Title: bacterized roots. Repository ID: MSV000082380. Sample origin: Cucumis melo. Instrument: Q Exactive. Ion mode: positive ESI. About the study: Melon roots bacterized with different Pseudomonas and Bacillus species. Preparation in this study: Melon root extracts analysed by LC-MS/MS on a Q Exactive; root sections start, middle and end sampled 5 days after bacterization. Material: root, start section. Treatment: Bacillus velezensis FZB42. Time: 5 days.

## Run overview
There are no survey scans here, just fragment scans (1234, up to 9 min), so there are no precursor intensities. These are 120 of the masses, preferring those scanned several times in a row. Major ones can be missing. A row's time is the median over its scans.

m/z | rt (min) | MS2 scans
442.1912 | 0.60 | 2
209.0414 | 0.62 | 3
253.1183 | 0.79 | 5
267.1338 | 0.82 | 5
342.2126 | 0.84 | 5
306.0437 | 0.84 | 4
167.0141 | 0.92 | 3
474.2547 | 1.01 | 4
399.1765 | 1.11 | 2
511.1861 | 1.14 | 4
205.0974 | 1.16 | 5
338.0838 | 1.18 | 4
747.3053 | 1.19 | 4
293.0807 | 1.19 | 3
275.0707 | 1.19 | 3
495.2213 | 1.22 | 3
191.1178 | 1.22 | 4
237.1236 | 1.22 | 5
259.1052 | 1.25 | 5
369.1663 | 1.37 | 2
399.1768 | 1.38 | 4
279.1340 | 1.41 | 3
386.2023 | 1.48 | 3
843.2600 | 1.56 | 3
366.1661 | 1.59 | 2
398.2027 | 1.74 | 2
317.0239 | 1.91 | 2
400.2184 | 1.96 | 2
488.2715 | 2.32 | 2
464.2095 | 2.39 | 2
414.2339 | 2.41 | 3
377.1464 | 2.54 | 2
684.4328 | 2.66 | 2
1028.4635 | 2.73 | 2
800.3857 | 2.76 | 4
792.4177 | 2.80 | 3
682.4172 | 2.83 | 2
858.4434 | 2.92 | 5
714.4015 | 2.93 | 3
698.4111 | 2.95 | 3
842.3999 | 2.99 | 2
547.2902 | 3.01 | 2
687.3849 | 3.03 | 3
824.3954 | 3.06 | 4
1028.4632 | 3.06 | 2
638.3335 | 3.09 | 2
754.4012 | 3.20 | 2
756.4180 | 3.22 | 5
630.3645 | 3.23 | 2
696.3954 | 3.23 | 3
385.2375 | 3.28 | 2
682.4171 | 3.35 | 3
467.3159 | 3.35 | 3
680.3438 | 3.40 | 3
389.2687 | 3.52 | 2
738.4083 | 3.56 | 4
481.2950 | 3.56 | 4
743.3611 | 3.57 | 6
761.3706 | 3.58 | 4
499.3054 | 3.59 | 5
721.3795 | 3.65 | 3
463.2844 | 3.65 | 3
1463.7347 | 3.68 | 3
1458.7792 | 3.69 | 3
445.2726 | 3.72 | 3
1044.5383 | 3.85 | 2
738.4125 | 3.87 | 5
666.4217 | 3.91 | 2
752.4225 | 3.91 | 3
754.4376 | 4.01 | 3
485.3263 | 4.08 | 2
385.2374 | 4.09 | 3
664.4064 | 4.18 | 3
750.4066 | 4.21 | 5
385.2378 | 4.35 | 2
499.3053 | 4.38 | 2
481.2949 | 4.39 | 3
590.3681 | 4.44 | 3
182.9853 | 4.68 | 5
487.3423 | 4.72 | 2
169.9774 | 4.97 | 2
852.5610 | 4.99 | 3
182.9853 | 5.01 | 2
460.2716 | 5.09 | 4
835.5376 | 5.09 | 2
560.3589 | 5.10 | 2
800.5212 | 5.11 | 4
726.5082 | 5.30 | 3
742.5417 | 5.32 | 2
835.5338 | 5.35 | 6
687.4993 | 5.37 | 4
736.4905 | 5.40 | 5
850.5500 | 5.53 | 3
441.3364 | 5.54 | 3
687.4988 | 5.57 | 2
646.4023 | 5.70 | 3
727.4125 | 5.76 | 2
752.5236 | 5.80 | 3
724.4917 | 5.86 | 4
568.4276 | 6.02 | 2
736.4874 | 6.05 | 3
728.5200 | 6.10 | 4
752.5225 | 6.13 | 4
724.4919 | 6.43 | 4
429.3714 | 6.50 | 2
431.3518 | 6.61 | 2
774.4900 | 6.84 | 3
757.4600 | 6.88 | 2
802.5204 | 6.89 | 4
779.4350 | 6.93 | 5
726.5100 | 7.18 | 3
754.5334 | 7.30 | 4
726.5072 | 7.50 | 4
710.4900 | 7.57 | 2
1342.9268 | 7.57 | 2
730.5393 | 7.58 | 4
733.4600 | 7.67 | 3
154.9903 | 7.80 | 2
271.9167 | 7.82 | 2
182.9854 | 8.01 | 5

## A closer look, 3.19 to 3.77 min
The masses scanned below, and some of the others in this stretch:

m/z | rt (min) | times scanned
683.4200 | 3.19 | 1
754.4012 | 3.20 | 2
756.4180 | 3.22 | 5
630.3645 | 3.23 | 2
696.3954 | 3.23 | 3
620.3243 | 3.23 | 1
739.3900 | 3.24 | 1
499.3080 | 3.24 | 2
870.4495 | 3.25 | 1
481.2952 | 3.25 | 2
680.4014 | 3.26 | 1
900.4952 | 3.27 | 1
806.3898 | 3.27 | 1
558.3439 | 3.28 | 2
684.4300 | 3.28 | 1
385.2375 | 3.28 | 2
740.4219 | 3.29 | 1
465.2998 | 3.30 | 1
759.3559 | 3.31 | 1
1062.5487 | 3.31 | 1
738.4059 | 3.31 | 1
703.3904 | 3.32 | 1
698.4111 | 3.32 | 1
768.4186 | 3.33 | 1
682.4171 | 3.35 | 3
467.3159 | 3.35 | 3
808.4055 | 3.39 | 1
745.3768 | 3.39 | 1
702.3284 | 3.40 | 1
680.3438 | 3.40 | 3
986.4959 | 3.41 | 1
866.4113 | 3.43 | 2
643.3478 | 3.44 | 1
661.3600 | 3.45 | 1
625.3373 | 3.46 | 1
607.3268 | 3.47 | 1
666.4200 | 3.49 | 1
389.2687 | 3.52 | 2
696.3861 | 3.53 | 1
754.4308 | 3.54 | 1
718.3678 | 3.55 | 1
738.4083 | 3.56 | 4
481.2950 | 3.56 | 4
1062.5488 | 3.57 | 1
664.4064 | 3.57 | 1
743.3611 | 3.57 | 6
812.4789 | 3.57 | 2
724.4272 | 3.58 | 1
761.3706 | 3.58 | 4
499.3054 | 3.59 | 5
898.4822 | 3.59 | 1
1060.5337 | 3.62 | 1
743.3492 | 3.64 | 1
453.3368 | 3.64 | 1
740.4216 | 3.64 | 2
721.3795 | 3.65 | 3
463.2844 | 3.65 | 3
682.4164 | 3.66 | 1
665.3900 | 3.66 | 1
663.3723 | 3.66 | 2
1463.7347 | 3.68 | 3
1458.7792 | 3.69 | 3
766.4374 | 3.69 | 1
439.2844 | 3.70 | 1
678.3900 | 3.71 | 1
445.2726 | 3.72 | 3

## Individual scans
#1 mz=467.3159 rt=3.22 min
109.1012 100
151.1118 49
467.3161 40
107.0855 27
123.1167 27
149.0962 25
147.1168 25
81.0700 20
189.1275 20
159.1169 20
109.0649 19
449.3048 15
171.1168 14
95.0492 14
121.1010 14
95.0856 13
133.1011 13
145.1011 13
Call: Composition C30H43O4+; not identified further. May be an in-source fragment.
Peak assignments:
81.0700 C6H9+
95.0492 C6H7O+
95.0856 C7H11+
107.0855 C8H11+
109.0649 C7H9O+
109.1012 C8H13+
123.1167 C9H15+
133.1011 C10H13+
145.1011 C11H13+
147.1168 C11H15+
149.0962 C10H13O+
151.1118 C10H15O+
159.1169 C12H15+
171.1168 C13H15+
189.1275 C13H17O+
449.3048 C30H41O3+
467.3161 C30H43O4+ (precursor)

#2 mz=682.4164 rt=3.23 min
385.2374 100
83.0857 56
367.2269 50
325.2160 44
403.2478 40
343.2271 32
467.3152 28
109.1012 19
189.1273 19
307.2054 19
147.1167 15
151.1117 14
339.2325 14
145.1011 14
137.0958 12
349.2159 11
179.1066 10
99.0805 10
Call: C36H60NO11+; most likely C36H56O11 as [M+NH4]+. No structure assigned. Likely class: Steroids and steroid derivatives.
Peak assignments:
83.0857 C6H11+
99.0805 C6H11O+
109.1012 C8H13+
137.0958 C9H13O+
145.1011 C11H13+
147.1167 C11H15+
151.1117 C10H15O+
179.1066 C11H15O2+
189.1273 C13H17O+
307.2054 C22H27O+
325.2160 C22H29O2+
339.2325 C23H31O2+
343.2271 C22H31O3+
349.2159 C24H29O2+
367.2269 C24H31O3+
385.2374 C24H33O4+
403.2478 C24H35O5+

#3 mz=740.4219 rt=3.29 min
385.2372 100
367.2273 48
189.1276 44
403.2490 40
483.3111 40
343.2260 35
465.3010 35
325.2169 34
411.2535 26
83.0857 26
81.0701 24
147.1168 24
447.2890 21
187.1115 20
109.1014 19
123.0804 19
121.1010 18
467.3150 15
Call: C38H62NO13+; most likely C38H58O13 as [M+NH4]+. No structure assigned.
Ranked candidates for C38H58O13 [M+NH4]+:
CC(=O)OC(C)(C)C=CC(O)C(C)(O)C1C(O)CC2(C)C3CC=C4C(CC(OC5OC(CO)C(O)C(O)C5O)C(=O)C4(C)C)C3(C)C(=O)CC12C (in silico) (0.14)
not listed (0.86)
Peak assignments:
81.0701 C6H9+
83.0857 C6H11+
109.1014 C8H13+
123.0804 C8H11O+
147.1168 C11H15+
187.1115 C13H15O+
189.1276 C13H17O+
325.2169 C22H29O2+
343.2260 C22H31O3+
367.2273 C24H31O3+
385.2372 C24H33O4+
403.2490 C24H35O5+
411.2535 C26H35O4+
467.3150 C30H43O4+
483.3111 C30H43O5+

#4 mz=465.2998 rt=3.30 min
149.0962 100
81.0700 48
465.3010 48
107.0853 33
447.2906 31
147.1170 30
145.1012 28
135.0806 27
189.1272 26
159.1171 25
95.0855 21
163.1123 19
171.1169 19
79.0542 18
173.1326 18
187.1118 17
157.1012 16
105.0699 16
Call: Level 3: related to the [M+H-2H2O]+ ion of 3-Epi-Isocucurbitacin D, CC(C)(O)C=CC(=O)C(C)(O)C1C(O)CC2(C)C3CC=C4C(CC(=O)C(O)C4(C)C)C3(C)C(=O)CC12C, with -O (-15.9949 Da). 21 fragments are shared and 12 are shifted. Ion formula C30H41O4+. The formula is firmer than the structure.
Peak assignments:
79.0542 C6H7+
81.0700 C6H9+
95.0855 C7H11+
105.0699 C8H9+
107.0853 C8H11+
135.0806 C9H11O+
145.1012 C11H13+
147.1170 C11H15+
149.0962 C10H13O+
157.1012 C12H13+
159.1171 C12H15+
163.1123 C11H15O+
171.1169 C13H15+
173.1326 C13H17+
187.1118 C13H15O+
189.1272 C13H17O+
447.2906 C30H39O3+
465.3010 C30H41O4+ (precursor)

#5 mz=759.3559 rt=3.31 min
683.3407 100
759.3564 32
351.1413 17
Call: C38H56NaO14+; most likely C38H56O14 as [M+Na]+. No structure assigned. Likely class: Steroids and steroid derivatives.
Ranked candidates for C38H56O14 [M+Na]+:
CC(=O)OC(C)(C)C=CC(=O)C(C)(O)C1C(O)CC2(C)C3CC=C4C(CC(OC5OC(CO)C(O)C(O)C5O)C(=O)C4(C)C)C3(CO)C(=O)CC12C (0.06)
CC(C)(C=CC(=O)C(C)(O)C1C(O)CC2(C)C3CC=C4C(CC(OC5OC(CO)C(O)C(O)C5O)C(=O)C4(C)C)C3(C)C(=O)CC12C)OC(=O)CO (in silico) (0.04)
not listed (0.90)
Peak assignments:
351.1413 C16H24NaO7+
759.3564 C38H56NaO14+ (precursor)

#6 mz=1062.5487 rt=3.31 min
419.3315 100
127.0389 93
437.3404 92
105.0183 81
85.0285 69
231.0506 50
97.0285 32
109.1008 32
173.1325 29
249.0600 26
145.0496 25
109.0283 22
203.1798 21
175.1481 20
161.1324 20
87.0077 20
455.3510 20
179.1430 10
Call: C51H84NO22+; most likely C51H80O22 as [M+NH4]+. No structure assigned.
Peak assignments:
85.0285 C4H5O2+
87.0077 C3H3O3+
97.0285 C5H5O2+
105.0183 C3H5O4+
109.0283 C6H5O2+
109.1008 C8H13+
127.0389 C6H7O3+
145.0496 C6H9O4+
161.1324 C12H17+
173.1325 C13H17+
175.1481 C13H19+
179.1430 C12H19O+
203.1798 C15H23+
231.0506 C9H11O7+
249.0600 C9H13O8+
419.3315 C30H43O+
437.3404 C30H45O2+
455.3510 C30H47O3+

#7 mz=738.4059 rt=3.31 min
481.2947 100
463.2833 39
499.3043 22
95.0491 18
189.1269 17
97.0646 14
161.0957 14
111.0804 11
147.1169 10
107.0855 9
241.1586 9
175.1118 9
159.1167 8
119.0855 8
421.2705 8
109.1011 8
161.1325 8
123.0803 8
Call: [M+NH4]+ of C38H56O13. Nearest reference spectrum Cucurbitacin B 2-O-beta-D-glucoside, CC(=O)OC(C)(C)C=CC(=O)C(C)(O)C1C(O)CC2(C)C3CC=C4C(CC(OC5OC(CO)C(O)C(O)C5O)C(=O)C4(C)C)C3(C)C(=O)CC12C; the fit is partial, so an isomer is as likely.
Peak assignments:
95.0491 C6H7O+
97.0646 C6H9O+
107.0855 C8H11+
109.1011 C8H13+
111.0804 C7H11O+
119.0855 C9H11+
123.0803 C8H11O+
147.1169 C11H15+
159.1167 C12H15+
161.0957 C11H13O+
161.1325 C12H17+
175.1118 C12H15O+
189.1269 C13H17O+
241.1586 C17H21O+
481.2947 C30H41O5+
499.3043 C30H43O6+

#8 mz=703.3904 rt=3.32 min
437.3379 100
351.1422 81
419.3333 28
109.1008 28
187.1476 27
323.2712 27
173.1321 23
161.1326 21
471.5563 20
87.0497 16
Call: Formula only (level 4): C45H51FN2O4, [M+H]+.
Peak assignments:
109.1008 C8H13+
161.1326 C12H17+
173.1321 C13H17+
187.1476 C14H19+
323.2712 C16H36FN2O3+
351.1422 C25H18FN+•

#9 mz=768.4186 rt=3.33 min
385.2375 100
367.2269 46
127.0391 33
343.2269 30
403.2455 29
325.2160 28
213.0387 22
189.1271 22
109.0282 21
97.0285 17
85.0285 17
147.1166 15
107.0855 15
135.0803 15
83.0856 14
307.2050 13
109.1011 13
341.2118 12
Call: Fragments with one fitting formula: 147.1166 C11H15+, 135.0803 C9H11O+, 127.0391 C6H7O3+, 109.1011 C8H13+, 109.0282 C6H5O2+, 107.0855 C8H11+, 97.0285 C5H5O2+, 85.0285 C4H5O2+, 83.0856 C6H11+. Formula: undetermined. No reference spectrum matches.

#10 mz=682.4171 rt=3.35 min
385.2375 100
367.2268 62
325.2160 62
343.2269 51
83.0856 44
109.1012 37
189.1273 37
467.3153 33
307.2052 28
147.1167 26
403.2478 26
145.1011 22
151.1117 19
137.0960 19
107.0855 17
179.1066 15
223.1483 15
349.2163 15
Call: C36H60NO11+; most likely C36H56O11 as [M+NH4]+. No structure assigned.
Peak assignments:
83.0856 C6H11+
107.0855 C8H11+
109.1012 C8H13+
137.0960 C9H13O+
145.1011 C11H13+
147.1167 C11H15+
151.1117 C10H15O+
179.1066 C11H15O2+
189.1273 C13H17O+
223.1483 C17H19+
307.2052 C22H27O+
325.2160 C22H29O2+
343.2269 C22H31O3+
349.2163 C24H29O2+
367.2268 C24H31O3+
385.2375 C24H33O4+
403.2478 C24H35O5+

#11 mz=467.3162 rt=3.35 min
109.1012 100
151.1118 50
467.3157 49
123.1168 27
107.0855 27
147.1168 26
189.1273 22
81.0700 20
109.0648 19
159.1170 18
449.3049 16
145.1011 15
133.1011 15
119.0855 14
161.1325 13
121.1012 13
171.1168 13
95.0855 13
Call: Composition C30H43O4+; not identified further.
Peak assignments:
81.0700 C6H9+
95.0855 C7H11+
107.0855 C8H11+
109.0648 C7H9O+
109.1012 C8H13+
119.0855 C9H11+
123.1168 C9H15+
133.1011 C10H13+
145.1011 C11H13+
147.1168 C11H15+
151.1118 C10H15O+
159.1170 C12H15+
161.1325 C12H17+
171.1168 C13H15+
189.1273 C13H17O+
449.3049 C30H41O3+
467.3157 C30H43O4+ (precursor)

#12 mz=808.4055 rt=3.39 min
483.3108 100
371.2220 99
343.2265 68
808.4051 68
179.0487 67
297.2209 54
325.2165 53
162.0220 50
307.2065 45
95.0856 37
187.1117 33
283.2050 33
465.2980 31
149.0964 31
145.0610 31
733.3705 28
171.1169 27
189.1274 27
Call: Neutral losses: C2H5NO2 to 733.3705. Fragments with one fitting formula: 171.1169 C13H15+, 149.0964 C10H13O+, 145.0610 C5H9N2O3+, 95.0856 C7H11+. Formula: undetermined. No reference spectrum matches.

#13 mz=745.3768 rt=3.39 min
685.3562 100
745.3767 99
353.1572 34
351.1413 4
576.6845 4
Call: [M+Na]+ of C38H58O13; a weak lead is CC(=O)OC(C)(C)C=CC(=O)C(C)(O)C1C(O)CC2(C)C3CC=C4C(CC(OC5OC(CO)C(O)C(O)C5O)C(O)C4(C)C)C3(C)C(=O)CC12C or something close to it.
Ranked candidates for C38H58O13 [M+Na]+:
CC(=O)OC(C)(C)C=CC(=O)C(C)(O)C1C(O)CC2(C)C3CC=C4C(CC(OC5OC(CO)C(O)C(O)C5O)C(O)C4(C)C)C3(C)C(=O)CC12C (0.37)
CC(=O)OC(C)(C)C=CC(=O)C(C)(O)C1C(O)CC2(C)C3CC=C4C(CC(O)C(OC5OC(CO)C(O)C(O)C5O)C4(C)C)C3(C)C(=O)CC12C (in silico) (0.04)
not listed (0.59)
Peak assignments:
353.1572 C16H26NaO7+
685.3562 C36H54NaO11+
745.3767 C38H58NaO13+ (precursor)

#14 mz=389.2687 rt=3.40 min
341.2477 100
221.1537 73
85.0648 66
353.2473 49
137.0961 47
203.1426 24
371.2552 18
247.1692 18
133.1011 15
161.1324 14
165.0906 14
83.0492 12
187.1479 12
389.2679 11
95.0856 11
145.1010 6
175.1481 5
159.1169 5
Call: Composition C24H37O4+; not identified further.
Peak assignments:
83.0492 C5H7O+
85.0648 C5H9O+
95.0856 C7H11+
133.1011 C10H13+
137.0961 C9H13O+
145.1010 C11H13+
159.1169 C12H15+
161.1324 C12H17+
165.0906 C10H13O2+
175.1481 C13H19+
187.1479 C14H19+
203.1426 C14H19O+
221.1537 C14H21O2+
247.1692 C16H23O2+
341.2477 C23H33O2+
353.2473 C24H33O2+
389.2679 C24H37O4+ (precursor)

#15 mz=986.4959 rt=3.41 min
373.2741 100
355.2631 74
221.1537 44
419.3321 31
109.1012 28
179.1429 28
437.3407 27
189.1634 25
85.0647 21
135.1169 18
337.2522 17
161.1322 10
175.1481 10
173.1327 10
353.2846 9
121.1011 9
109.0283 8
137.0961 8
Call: C48H76NO20+; most likely C48H72O20 as [M+NH4]+. No structure assigned.
Peak assignments:
85.0647 C5H9O+
109.0283 C6H5O2+
109.1012 C8H13+
135.1169 C10H15+
137.0961 C9H13O+
161.1322 C12H17+
173.1327 C13H17+
175.1481 C13H19+
179.1429 C12H19O+
189.1634 C14H21+
221.1537 C14H21O2+
337.2522 C24H33O+
353.2846 C25H37O+
355.2631 C24H35O2+
373.2741 C24H37O3+
419.3321 C30H43O+
437.3407 C30H45O2+

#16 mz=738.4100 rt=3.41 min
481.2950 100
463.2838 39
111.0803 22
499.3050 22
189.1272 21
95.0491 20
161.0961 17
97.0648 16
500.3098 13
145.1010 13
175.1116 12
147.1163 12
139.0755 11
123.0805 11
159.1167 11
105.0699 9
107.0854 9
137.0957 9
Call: Tentative: Cucurbitacin B 2-O-beta-D-glucoside (C38H56O13, [M+NH4]+), CC(=O)OC(C)(C)C=CC(=O)C(C)(O)C1C(O)CC2(C)C3CC=C4C(CC(OC5OC(CO)C(O)C(O)C5O)C(=O)C4(C)C)C3(C)C(=O)CC12C, or a close isomer.
Peak assignments:
95.0491 C6H7O+
97.0648 C6H9O+
107.0854 C8H11+
111.0803 C7H11O+
123.0805 C8H11O+
137.0957 C9H13O+
139.0755 C8H11O2+
145.1010 C11H13+
147.1163 C11H15+
159.1167 C12H15+
161.0961 C11H13O+
175.1116 C12H15O+
189.1272 C13H17O+
481.2950 C30H41O5+

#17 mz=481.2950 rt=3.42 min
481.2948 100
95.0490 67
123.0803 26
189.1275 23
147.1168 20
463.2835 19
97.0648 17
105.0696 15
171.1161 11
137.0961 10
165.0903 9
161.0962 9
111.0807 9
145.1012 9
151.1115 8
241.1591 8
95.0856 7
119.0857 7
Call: Composition C30H41O5+; not identified further. Likely class: Steroids and steroid derivatives.
Peak assignments:
95.0490 C6H7O+
95.0856 C7H11+
97.0648 C6H9O+
105.0696 C8H9+
111.0807 C7H11O+
119.0857 C9H11+
123.0803 C8H11O+
137.0961 C9H13O+
145.1012 C11H13+
147.1168 C11H15+
151.1115 C10H15O+
161.0962 C11H13O+
165.0903 C10H13O2+
171.1161 C13H15+
189.1275 C13H17O+
241.1591 C17H21O+
463.2835 C30H39O4+
481.2948 C30H41O5+ (precursor)

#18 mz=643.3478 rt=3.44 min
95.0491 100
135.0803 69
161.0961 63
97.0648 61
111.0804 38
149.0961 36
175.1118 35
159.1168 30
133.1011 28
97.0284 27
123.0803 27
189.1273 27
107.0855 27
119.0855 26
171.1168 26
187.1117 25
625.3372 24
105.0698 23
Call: Composition C36H51O10+; not identified further. Likely class: Steroids and steroid derivatives.
Peak assignments:
95.0491 C6H7O+
97.0284 C5H5O2+
97.0648 C6H9O+
105.0698 C8H9+
107.0855 C8H11+
111.0804 C7H11O+
119.0855 C9H11+
123.0803 C8H11O+
133.1011 C10H13+
135.0803 C9H11O+
149.0961 C10H13O+
159.1168 C12H15+
161.0961 C11H13O+
171.1168 C13H15+
175.1118 C12H15O+
187.1117 C13H15O+
189.1273 C13H17O+
625.3372 C36H49O9+

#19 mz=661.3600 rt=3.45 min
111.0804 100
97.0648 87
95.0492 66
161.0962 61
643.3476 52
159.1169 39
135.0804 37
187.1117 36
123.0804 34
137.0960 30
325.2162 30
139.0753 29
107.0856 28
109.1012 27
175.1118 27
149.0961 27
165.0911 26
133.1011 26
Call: Level 3: related to the [M+H-H2O]+ ion of 3-Epi-Isocucurbitacin D, CC(C)(O)C=CC(=O)C(C)(O)C1C(O)CC2(C)C3CC=C4C(CC(=O)C(O)C4(C)C)C3(C)C(=O)CC12C, with +C6H10O5 (+162.0528 Da). (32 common, 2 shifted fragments) That gives C36H53O11+. Probably a hexose added (glycoside); the site is not known. Treat the relationship as a lead only.
Peak assignments:
95.0492 C6H7O+
97.0648 C6H9O+
107.0856 C8H11+
109.1012 C8H13+
111.0804 C7H11O+
123.0804 C8H11O+
133.1011 C10H13+
135.0804 C9H11O+
137.0960 C9H13O+
139.0753 C8H11O2+
149.0961 C10H13O+
159.1169 C12H15+
161.0962 C11H13O+
165.0911 C10H13O2+
175.1118 C12H15O+
187.1117 C13H15O+
325.2162 C22H29O2+
643.3476 C36H51O10+

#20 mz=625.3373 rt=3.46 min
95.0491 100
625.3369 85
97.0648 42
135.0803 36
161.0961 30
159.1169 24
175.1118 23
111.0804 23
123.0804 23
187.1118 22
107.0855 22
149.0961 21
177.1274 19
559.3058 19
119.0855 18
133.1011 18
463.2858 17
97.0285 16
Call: Composition C36H49O9+; not identified further.
Peak assignments:
95.0491 C6H7O+
97.0285 C5H5O2+
97.0648 C6H9O+
107.0855 C8H11+
111.0804 C7H11O+
119.0855 C9H11+
123.0804 C8H11O+
133.1011 C10H13+
135.0803 C9H11O+
149.0961 C10H13O+
159.1169 C12H15+
161.0961 C11H13O+
175.1118 C12H15O+
177.1274 C12H17O+
187.1118 C13H15O+
463.2858 C30H39O4+
559.3058 C35H43O6+
625.3369 C36H49O9+ (precursor)

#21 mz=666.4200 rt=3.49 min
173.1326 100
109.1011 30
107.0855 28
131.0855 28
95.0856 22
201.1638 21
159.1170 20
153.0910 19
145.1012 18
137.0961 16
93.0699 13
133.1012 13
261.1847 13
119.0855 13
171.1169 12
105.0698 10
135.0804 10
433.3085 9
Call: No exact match. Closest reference: a known compound, C=C(C)C(O)CCC(C)(O)C1(O)CCC2(C)C1C(OC(C)=O)CC1C3(C)CCC(OC(=O)CC(=O)O)C(C)(C)C3CCC12C ([M+NH4]+ 638.4263), shifted by +27.9949 (+CO). (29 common, 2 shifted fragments) Formula C36H56O10, [M+NH4]+. The formula is firmer than the structure.
Peak assignments:
93.0699 C7H9+
95.0856 C7H11+
105.0698 C8H9+
107.0855 C8H11+
109.1011 C8H13+
119.0855 C9H11+
131.0855 C10H11+
133.1012 C10H13+
135.0804 C9H11O+
137.0961 C9H13O+
145.1012 C11H13+
153.0910 C9H13O2+
159.1170 C12H15+
171.1169 C13H15+
173.1326 C13H17+
201.1638 C15H21+

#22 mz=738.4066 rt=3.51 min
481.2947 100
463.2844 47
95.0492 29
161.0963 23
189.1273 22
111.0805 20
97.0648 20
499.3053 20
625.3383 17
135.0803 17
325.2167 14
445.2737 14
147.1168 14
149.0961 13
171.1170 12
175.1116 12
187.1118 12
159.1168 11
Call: [M+NH4]+ of C38H56O13. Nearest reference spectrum Cucurbitacin B 2-O-beta-D-glucoside, C1(OC2OC(CO)C(O)C(O)C2O)CC2C(=CCC3C2(C)C(=O)CC2(C)C(C(C)(O)C(=O)C=CC(C)(C)OC(C)=O)C(O)CC32C)C(C)(C)C1=O; the fit is partial, so an isomer is as likely.
Peak assignments:
95.0492 C6H7O+
97.0648 C6H9O+
111.0805 C7H11O+
135.0803 C9H11O+
147.1168 C11H15+
149.0961 C10H13O+
159.1168 C12H15+
161.0963 C11H13O+
171.1170 C13H15+
175.1116 C12H15O+
187.1118 C13H15O+
189.1273 C13H17O+
325.2167 C22H29O2+
481.2947 C30H41O5+

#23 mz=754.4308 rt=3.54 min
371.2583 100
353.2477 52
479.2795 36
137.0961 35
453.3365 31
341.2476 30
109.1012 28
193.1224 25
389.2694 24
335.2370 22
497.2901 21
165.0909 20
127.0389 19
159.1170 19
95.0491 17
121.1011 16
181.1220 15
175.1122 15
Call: Fragments with one fitting formula: 159.1170 C12H15+, 137.0961 C9H13O+, 127.0389 C6H7O3+, 109.1012 C8H13+, 95.0491 C6H7O+. Tentative formulas, best first: C46H60NO8+ 0.24. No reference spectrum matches.

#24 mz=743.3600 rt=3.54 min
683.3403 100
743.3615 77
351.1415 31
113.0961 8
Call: Elutes with scan 16, and together they fit one molecule, C38H56O13, as [M+NH4]+ there and [M+Na]+ here. [M+Na]+ of C38H56O13; probably Cucurbitacin B 2-O-beta-D-glucoside, CC(=O)OC(C)(C)C=CC(=O)C(C)(O)C1C(O)CC2(C)C3CC=C4C(CC(OC5OC(CO)C(O)C(O)C5O)C(=O)C4(C)C)C3(C)C(=O)CC12C or a near isomer.
Ranked candidates for C38H56O13 [M+Na]+:
Cucurbitacin B 2-O-beta-D-glucoside, CC(=O)OC(C)(C)C=CC(=O)C(C)(O)C1C(O)CC2(C)C3CC=C4C(CC(OC5OC(CO)C(O)C(O)C5O)C(=O)C4(C)C)C3(C)C(=O)CC12C (0.48)
CC(=O)OC(C)(C)C=CC(=O)C(C)(O)C1C(OC2OC(CO)C(O)C(O)C2O)CC2(C)C3CC=C4C(CC(O)C(=O)C4(C)C)C3(C)C(=O)CC12C (0.05)
CC(=O)OC(C)(C)C=CC(=O)C(C)(O)C1C(O)CC2(C)C3CC=C4C(CC5OC6OC(CO)C(O)C(O)C6OC5(O)C4(C)C)C3(C)C(=O)CC12C (0.05)
not listed (0.42)
Peak assignments:
113.0961 C7H13O+
351.1415 C16H24NaO7+
683.3403 C36H52NaO11+
743.3615 C38H56NaO13+ (precursor)

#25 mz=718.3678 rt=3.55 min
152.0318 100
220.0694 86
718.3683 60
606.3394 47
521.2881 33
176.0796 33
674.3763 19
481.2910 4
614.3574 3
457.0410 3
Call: Neutral losses: CO2 to 674.3763. Tentative formulas, best first: C38H53N3NaO9+ 0.27. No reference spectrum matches.

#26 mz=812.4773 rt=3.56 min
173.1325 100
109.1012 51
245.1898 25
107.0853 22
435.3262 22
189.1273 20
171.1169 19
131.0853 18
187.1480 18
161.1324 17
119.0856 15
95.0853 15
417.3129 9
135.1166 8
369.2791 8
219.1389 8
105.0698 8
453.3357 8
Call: C42H70NO14+; most likely C42H66O14 as [M+NH4]+. No structure assigned.
Peak assignments:
95.0853 C7H11+
105.0698 C8H9+
107.0853 C8H11+
109.1012 C8H13+
119.0856 C9H11+
131.0853 C10H11+
135.1166 C10H15+
161.1324 C12H17+
171.1169 C13H15+
173.1325 C13H17+
187.1480 C14H19+
189.1273 C13H17O+
219.1389 C14H19O2+
245.1898 C17H25O+
369.2791 C25H37O2+
435.3262 C30H43O2+
453.3357 C30H45O3+

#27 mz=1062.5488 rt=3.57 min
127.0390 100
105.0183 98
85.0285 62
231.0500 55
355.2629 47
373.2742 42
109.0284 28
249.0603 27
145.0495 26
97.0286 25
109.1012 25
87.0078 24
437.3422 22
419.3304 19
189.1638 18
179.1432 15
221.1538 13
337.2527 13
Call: C51H84NO22+; most likely C51H80O22 as [M+NH4]+. No structure assigned. Likely class: Prenol lipids.
Peak assignments:
85.0285 C4H5O2+
87.0078 C3H3O3+
97.0286 C5H5O2+
105.0183 C3H5O4+
109.0284 C6H5O2+
109.1012 C8H13+
127.0390 C6H7O3+
145.0495 C6H9O4+
179.1432 C12H19O+
189.1638 C14H21+
221.1538 C14H21O2+
231.0500 C9H11O7+
249.0603 C9H13O8+
337.2527 C24H33O+
355.2629 C24H35O2+
373.2742 C24H37O3+
419.3304 C30H43O+
437.3422 C30H45O2+

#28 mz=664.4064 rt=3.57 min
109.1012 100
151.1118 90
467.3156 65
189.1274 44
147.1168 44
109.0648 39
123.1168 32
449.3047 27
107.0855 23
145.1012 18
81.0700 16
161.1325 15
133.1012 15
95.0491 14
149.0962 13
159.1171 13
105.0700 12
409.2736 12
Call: C36H58NO10+; most likely C36H54O10 as [M+NH4]+. No structure assigned.
Peak assignments:
81.0700 C6H9+
95.0491 C6H7O+
105.0700 C8H9+
107.0855 C8H11+
109.0648 C7H9O+
109.1012 C8H13+
123.1168 C9H15+
133.1012 C10H13+
145.1012 C11H13+
147.1168 C11H15+
149.0962 C10H13O+
151.1118 C10H15O+
159.1171 C12H15+
161.1325 C12H17+
189.1274 C13H17O+
409.2736 C27H37O3+
467.3156 C30H43O4+

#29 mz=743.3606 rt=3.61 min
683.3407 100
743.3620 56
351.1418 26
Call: Appears at about the same time as scan 16, and the two masses fit one molecule, C38H56O13, as [M+NH4]+ there and [M+Na]+ here. [M+Na]+ of C38H56O13; probably Cucurbitacin B 2-O-beta-D-glucoside, CC(=O)OC(C)(C)C=CC(=O)C(C)(O)C1C(O)CC2(C)C3CC=C4C(CC(OC5OC(CO)C(O)C(O)C5O)C(=O)C4(C)C)C3(C)C(=O)CC12C or a near isomer.
Ranked candidates for C38H56O13 [M+Na]+:
Cucurbitacin B 2-O-beta-D-glucoside, CC(=O)OC(C)(C)C=CC(=O)C(C)(O)C1C(O)CC2(C)C3CC=C4C(CC(OC5OC(CO)C(O)C(O)C5O)C(=O)C4(C)C)C3(C)C(=O)CC12C (0.49)
CC(=O)OC(C)(C)C=CC(=O)C(C)(O)C1C(OC2OC(CO)C(O)C(O)C2O)CC2(C)C3CC=C4C(CC(O)C(=O)C4(C)C)C3(C)C(=O)CC12C (0.05)
CC(=O)OC(C)(C)C=CC(=O)C(C)(O)C1C(O)CC2(C)C3CC=C4C(CC5OC6OC(CO)C(O)C(O)C6OC5(O)C4(C)C)C3(C)C(=O)CC12C (0.05)
not listed (0.41)
Peak assignments:
351.1418 C16H24NaO7+
683.3407 C36H52NaO11+
743.3620 C38H56NaO13+ (precursor)

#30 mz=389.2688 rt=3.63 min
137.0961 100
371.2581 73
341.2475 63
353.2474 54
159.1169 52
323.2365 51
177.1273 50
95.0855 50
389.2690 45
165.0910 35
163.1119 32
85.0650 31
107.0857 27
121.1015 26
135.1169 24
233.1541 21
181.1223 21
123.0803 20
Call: Composition C24H37O4+; not identified further.
Peak assignments:
85.0650 C5H9O+
95.0855 C7H11+
107.0857 C8H11+
123.0803 C8H11O+
135.1169 C10H15+
137.0961 C9H13O+
159.1169 C12H15+
163.1119 C11H15O+
165.0910 C10H13O2+
177.1273 C12H17O+
181.1223 C11H17O2+
233.1541 C15H21O2+
323.2365 C23H31O+
341.2475 C23H33O2+
353.2474 C24H33O2+
371.2581 C24H35O3+
389.2690 C24H37O4+ (precursor)

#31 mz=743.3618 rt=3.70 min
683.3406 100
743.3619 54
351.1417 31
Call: This mass peaks at the same time as that of scan 16, and together they fit one molecule, C38H56O13, as [M+NH4]+ there and [M+Na]+ here. [M+Na]+ of C38H56O13; probably Cucurbitacin B 2-O-beta-D-glucoside, CC(=O)OC(C)(C)C=CC(=O)C(C)(O)C1C(O)CC2(C)C3CC=C4C(CC(OC5OC(CO)C(O)C(O)C5O)C(=O)C4(C)C)C3(C)C(=O)CC12C or a near isomer.
Ranked candidates for C38H56O13 [M+Na]+:
Cucurbitacin B 2-O-beta-D-glucoside, CC(=O)OC(C)(C)C=CC(=O)C(C)(O)C1C(O)CC2(C)C3CC=C4C(CC(OC5OC(CO)C(O)C(O)C5O)C(=O)C4(C)C)C3(C)C(=O)CC12C (0.49)
CC(=O)OC(C)(C)C=CC(=O)C(C)(O)C1C(OC2OC(CO)C(O)C(O)C2O)CC2(C)C3CC=C4C(CC(O)C(=O)C4(C)C)C3(C)C(=O)CC12C (0.05)
CC(=O)OC(C)(C)C=CC(=O)C(C)(O)C1C(O)CC2(C)C3CC=C4C(CC5OC6OC(CO)C(O)C(O)C6OC5(O)C4(C)C)C3(C)C(=O)CC12C (0.05)
not listed (0.41)
Peak assignments:
351.1417 C16H24NaO7+
683.3406 C36H52NaO11+
743.3619 C38H56NaO13+ (precursor)

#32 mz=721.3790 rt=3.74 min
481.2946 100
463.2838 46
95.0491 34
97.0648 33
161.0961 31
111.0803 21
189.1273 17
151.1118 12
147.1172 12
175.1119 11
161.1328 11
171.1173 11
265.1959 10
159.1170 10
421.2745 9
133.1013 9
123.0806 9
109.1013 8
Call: Elutes with scan 24, and together they fit one molecule, C38H56O13, as [M+Na]+ there and [M+H]+ here. [M+H]+ of Cucurbitacin B 2-O-beta-D-glucoside (C38H56O13); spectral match. CC(=O)OC(C)(C)C=CC(=O)C(C)(O)C1C(O)CC2(C)C3CC=C4C(CC(OC5OC(CO)C(O)C(O)C5O)C(=O)C4(C)C)C3(C)C(=O)CC12C Regioisomers cannot be ruled out by MS2.
Peak assignments:
95.0491 C6H7O+
97.0648 C6H9O+
109.1013 C8H13+
111.0803 C7H11O+
123.0806 C8H11O+
133.1013 C10H13+
147.1172 C11H15+
151.1118 C10H15O+
159.1170 C12H15+
161.0961 C11H13O+
161.1328 C12H17+
171.1173 C13H15+
175.1119 C12H15O+
189.1273 C13H17O+
265.1959 C20H25+
421.2745 C28H37O3+
463.2838 C30H39O4+
481.2946 C30H41O5+

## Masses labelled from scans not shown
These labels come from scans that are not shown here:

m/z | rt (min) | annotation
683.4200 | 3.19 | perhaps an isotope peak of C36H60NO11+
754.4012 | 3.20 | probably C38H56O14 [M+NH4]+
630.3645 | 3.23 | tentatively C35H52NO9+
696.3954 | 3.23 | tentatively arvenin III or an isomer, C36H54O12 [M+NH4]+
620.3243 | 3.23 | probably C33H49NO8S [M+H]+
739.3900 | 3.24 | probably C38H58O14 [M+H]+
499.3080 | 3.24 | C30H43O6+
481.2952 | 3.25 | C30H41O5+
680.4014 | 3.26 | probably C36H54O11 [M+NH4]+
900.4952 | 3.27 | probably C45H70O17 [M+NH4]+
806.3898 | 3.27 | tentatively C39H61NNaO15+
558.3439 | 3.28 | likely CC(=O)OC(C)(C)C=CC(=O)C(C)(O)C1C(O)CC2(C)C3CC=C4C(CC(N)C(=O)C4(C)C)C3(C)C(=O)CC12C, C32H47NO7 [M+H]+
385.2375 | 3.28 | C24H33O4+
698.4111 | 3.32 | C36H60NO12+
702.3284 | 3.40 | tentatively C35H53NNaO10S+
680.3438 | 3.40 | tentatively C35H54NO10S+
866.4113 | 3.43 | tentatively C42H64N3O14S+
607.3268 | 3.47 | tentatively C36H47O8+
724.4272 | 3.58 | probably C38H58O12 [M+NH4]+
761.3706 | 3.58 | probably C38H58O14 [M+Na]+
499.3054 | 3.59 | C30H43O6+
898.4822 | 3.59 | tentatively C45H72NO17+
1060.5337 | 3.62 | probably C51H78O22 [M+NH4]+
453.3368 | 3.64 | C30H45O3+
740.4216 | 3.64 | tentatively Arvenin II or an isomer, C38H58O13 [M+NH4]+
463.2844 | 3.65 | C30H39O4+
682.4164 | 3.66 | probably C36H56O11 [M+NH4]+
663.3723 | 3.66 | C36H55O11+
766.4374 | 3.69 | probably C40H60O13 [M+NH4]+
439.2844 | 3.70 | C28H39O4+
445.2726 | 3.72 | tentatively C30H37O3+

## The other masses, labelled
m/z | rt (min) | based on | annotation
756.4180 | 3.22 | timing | probably [M+NH4]+ of the molecule that gives 739.3900 (C38H58O14)
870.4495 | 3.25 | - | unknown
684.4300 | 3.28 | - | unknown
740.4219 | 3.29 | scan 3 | probably C38H58O13 [M+NH4]+
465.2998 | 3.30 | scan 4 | C30H41O4+
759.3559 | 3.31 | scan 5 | probably C38H56O14 [M+Na]+
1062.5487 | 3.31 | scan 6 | probably C51H80O22 [M+NH4]+
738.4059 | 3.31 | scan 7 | tentatively Cucurbitacin B 2-O-beta-D-glucoside or an isomer, C38H56O13 [M+NH4]+
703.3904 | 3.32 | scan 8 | probably C45H51FN2O4 [M+H]+
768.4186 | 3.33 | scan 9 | unknown
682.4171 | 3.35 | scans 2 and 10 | probably C36H56O11 [M+NH4]+
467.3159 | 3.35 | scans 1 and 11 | C30H43O4+
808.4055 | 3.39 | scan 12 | unknown
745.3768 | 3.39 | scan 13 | tentatively CC(=O)OC(C)(C)C=CC(=O)C(C)(O)C1C(O)CC2(C)C3CC=C4C(CC(OC5OC(CO)C(O)C(O)C5O)C(O)C4(C)C)C3(C)C(=O)CC12C or an isomer, C38H58O13 [M+Na]+
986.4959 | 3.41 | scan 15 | probably C48H72O20 [M+NH4]+
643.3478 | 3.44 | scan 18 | C36H51O10+
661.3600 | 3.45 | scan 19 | C36H53O11+
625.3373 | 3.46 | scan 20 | C36H49O9+
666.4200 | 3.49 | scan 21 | probably C36H56O10 [M+NH4]+
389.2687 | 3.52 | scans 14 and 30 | C24H37O4+
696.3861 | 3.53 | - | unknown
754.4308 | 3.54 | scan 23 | unknown
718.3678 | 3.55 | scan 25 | unknown
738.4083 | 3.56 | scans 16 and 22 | tentatively Cucurbitacin B 2-O-beta-D-glucoside or an isomer, C38H56O13 [M+NH4]+
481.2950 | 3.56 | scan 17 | C30H41O5+
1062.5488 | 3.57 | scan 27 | probably C51H80O22 [M+NH4]+
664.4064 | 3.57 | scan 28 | probably C36H54O10 [M+NH4]+
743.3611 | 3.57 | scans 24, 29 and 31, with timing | probably [M+Na]+ of the molecule that gives 721.3795 (putatively Cucurbitacin B 2-O-beta-D-glucoside or an isomer)
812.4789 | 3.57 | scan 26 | probably C42H66O14 [M+NH4]+
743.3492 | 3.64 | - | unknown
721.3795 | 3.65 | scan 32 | putatively Cucurbitacin B 2-O-beta-D-glucoside or an isomer, C38H56O13 [M+H]+
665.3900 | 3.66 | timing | probably [M+H]+ of the molecule that gives 682.4164 (C36H56O11)
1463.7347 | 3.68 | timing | probably [2M+Na]+ of the molecule that gives 721.3795 (putatively Cucurbitacin B 2-O-beta-D-glucoside or an isomer)
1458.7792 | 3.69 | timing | probably [2M+NH4]+ of the molecule that gives 721.3795 (putatively Cucurbitacin B 2-O-beta-D-glucoside or an isomer)
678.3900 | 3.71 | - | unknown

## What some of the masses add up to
- At 3.24 min, 2 masses probably come from one molecule, C38H58O14: 739.3900 [M+H]+ and 756.4180 [M+NH4]+.
- At 3.65 min, 4 masses probably come from one molecule, putatively Cucurbitacin B 2-O-beta-D-glucoside or an isomer (C38H56O13): 721.3795 [M+H]+, 743.3611 [M+Na]+, 1463.7347 [2M+Na]+ and 1458.7792 [2M+NH4]+.
- At 3.66 min, 2 masses probably come from one molecule, C36H56O11: 682.4164 [M+NH4]+ and 665.3900 [M+H]+.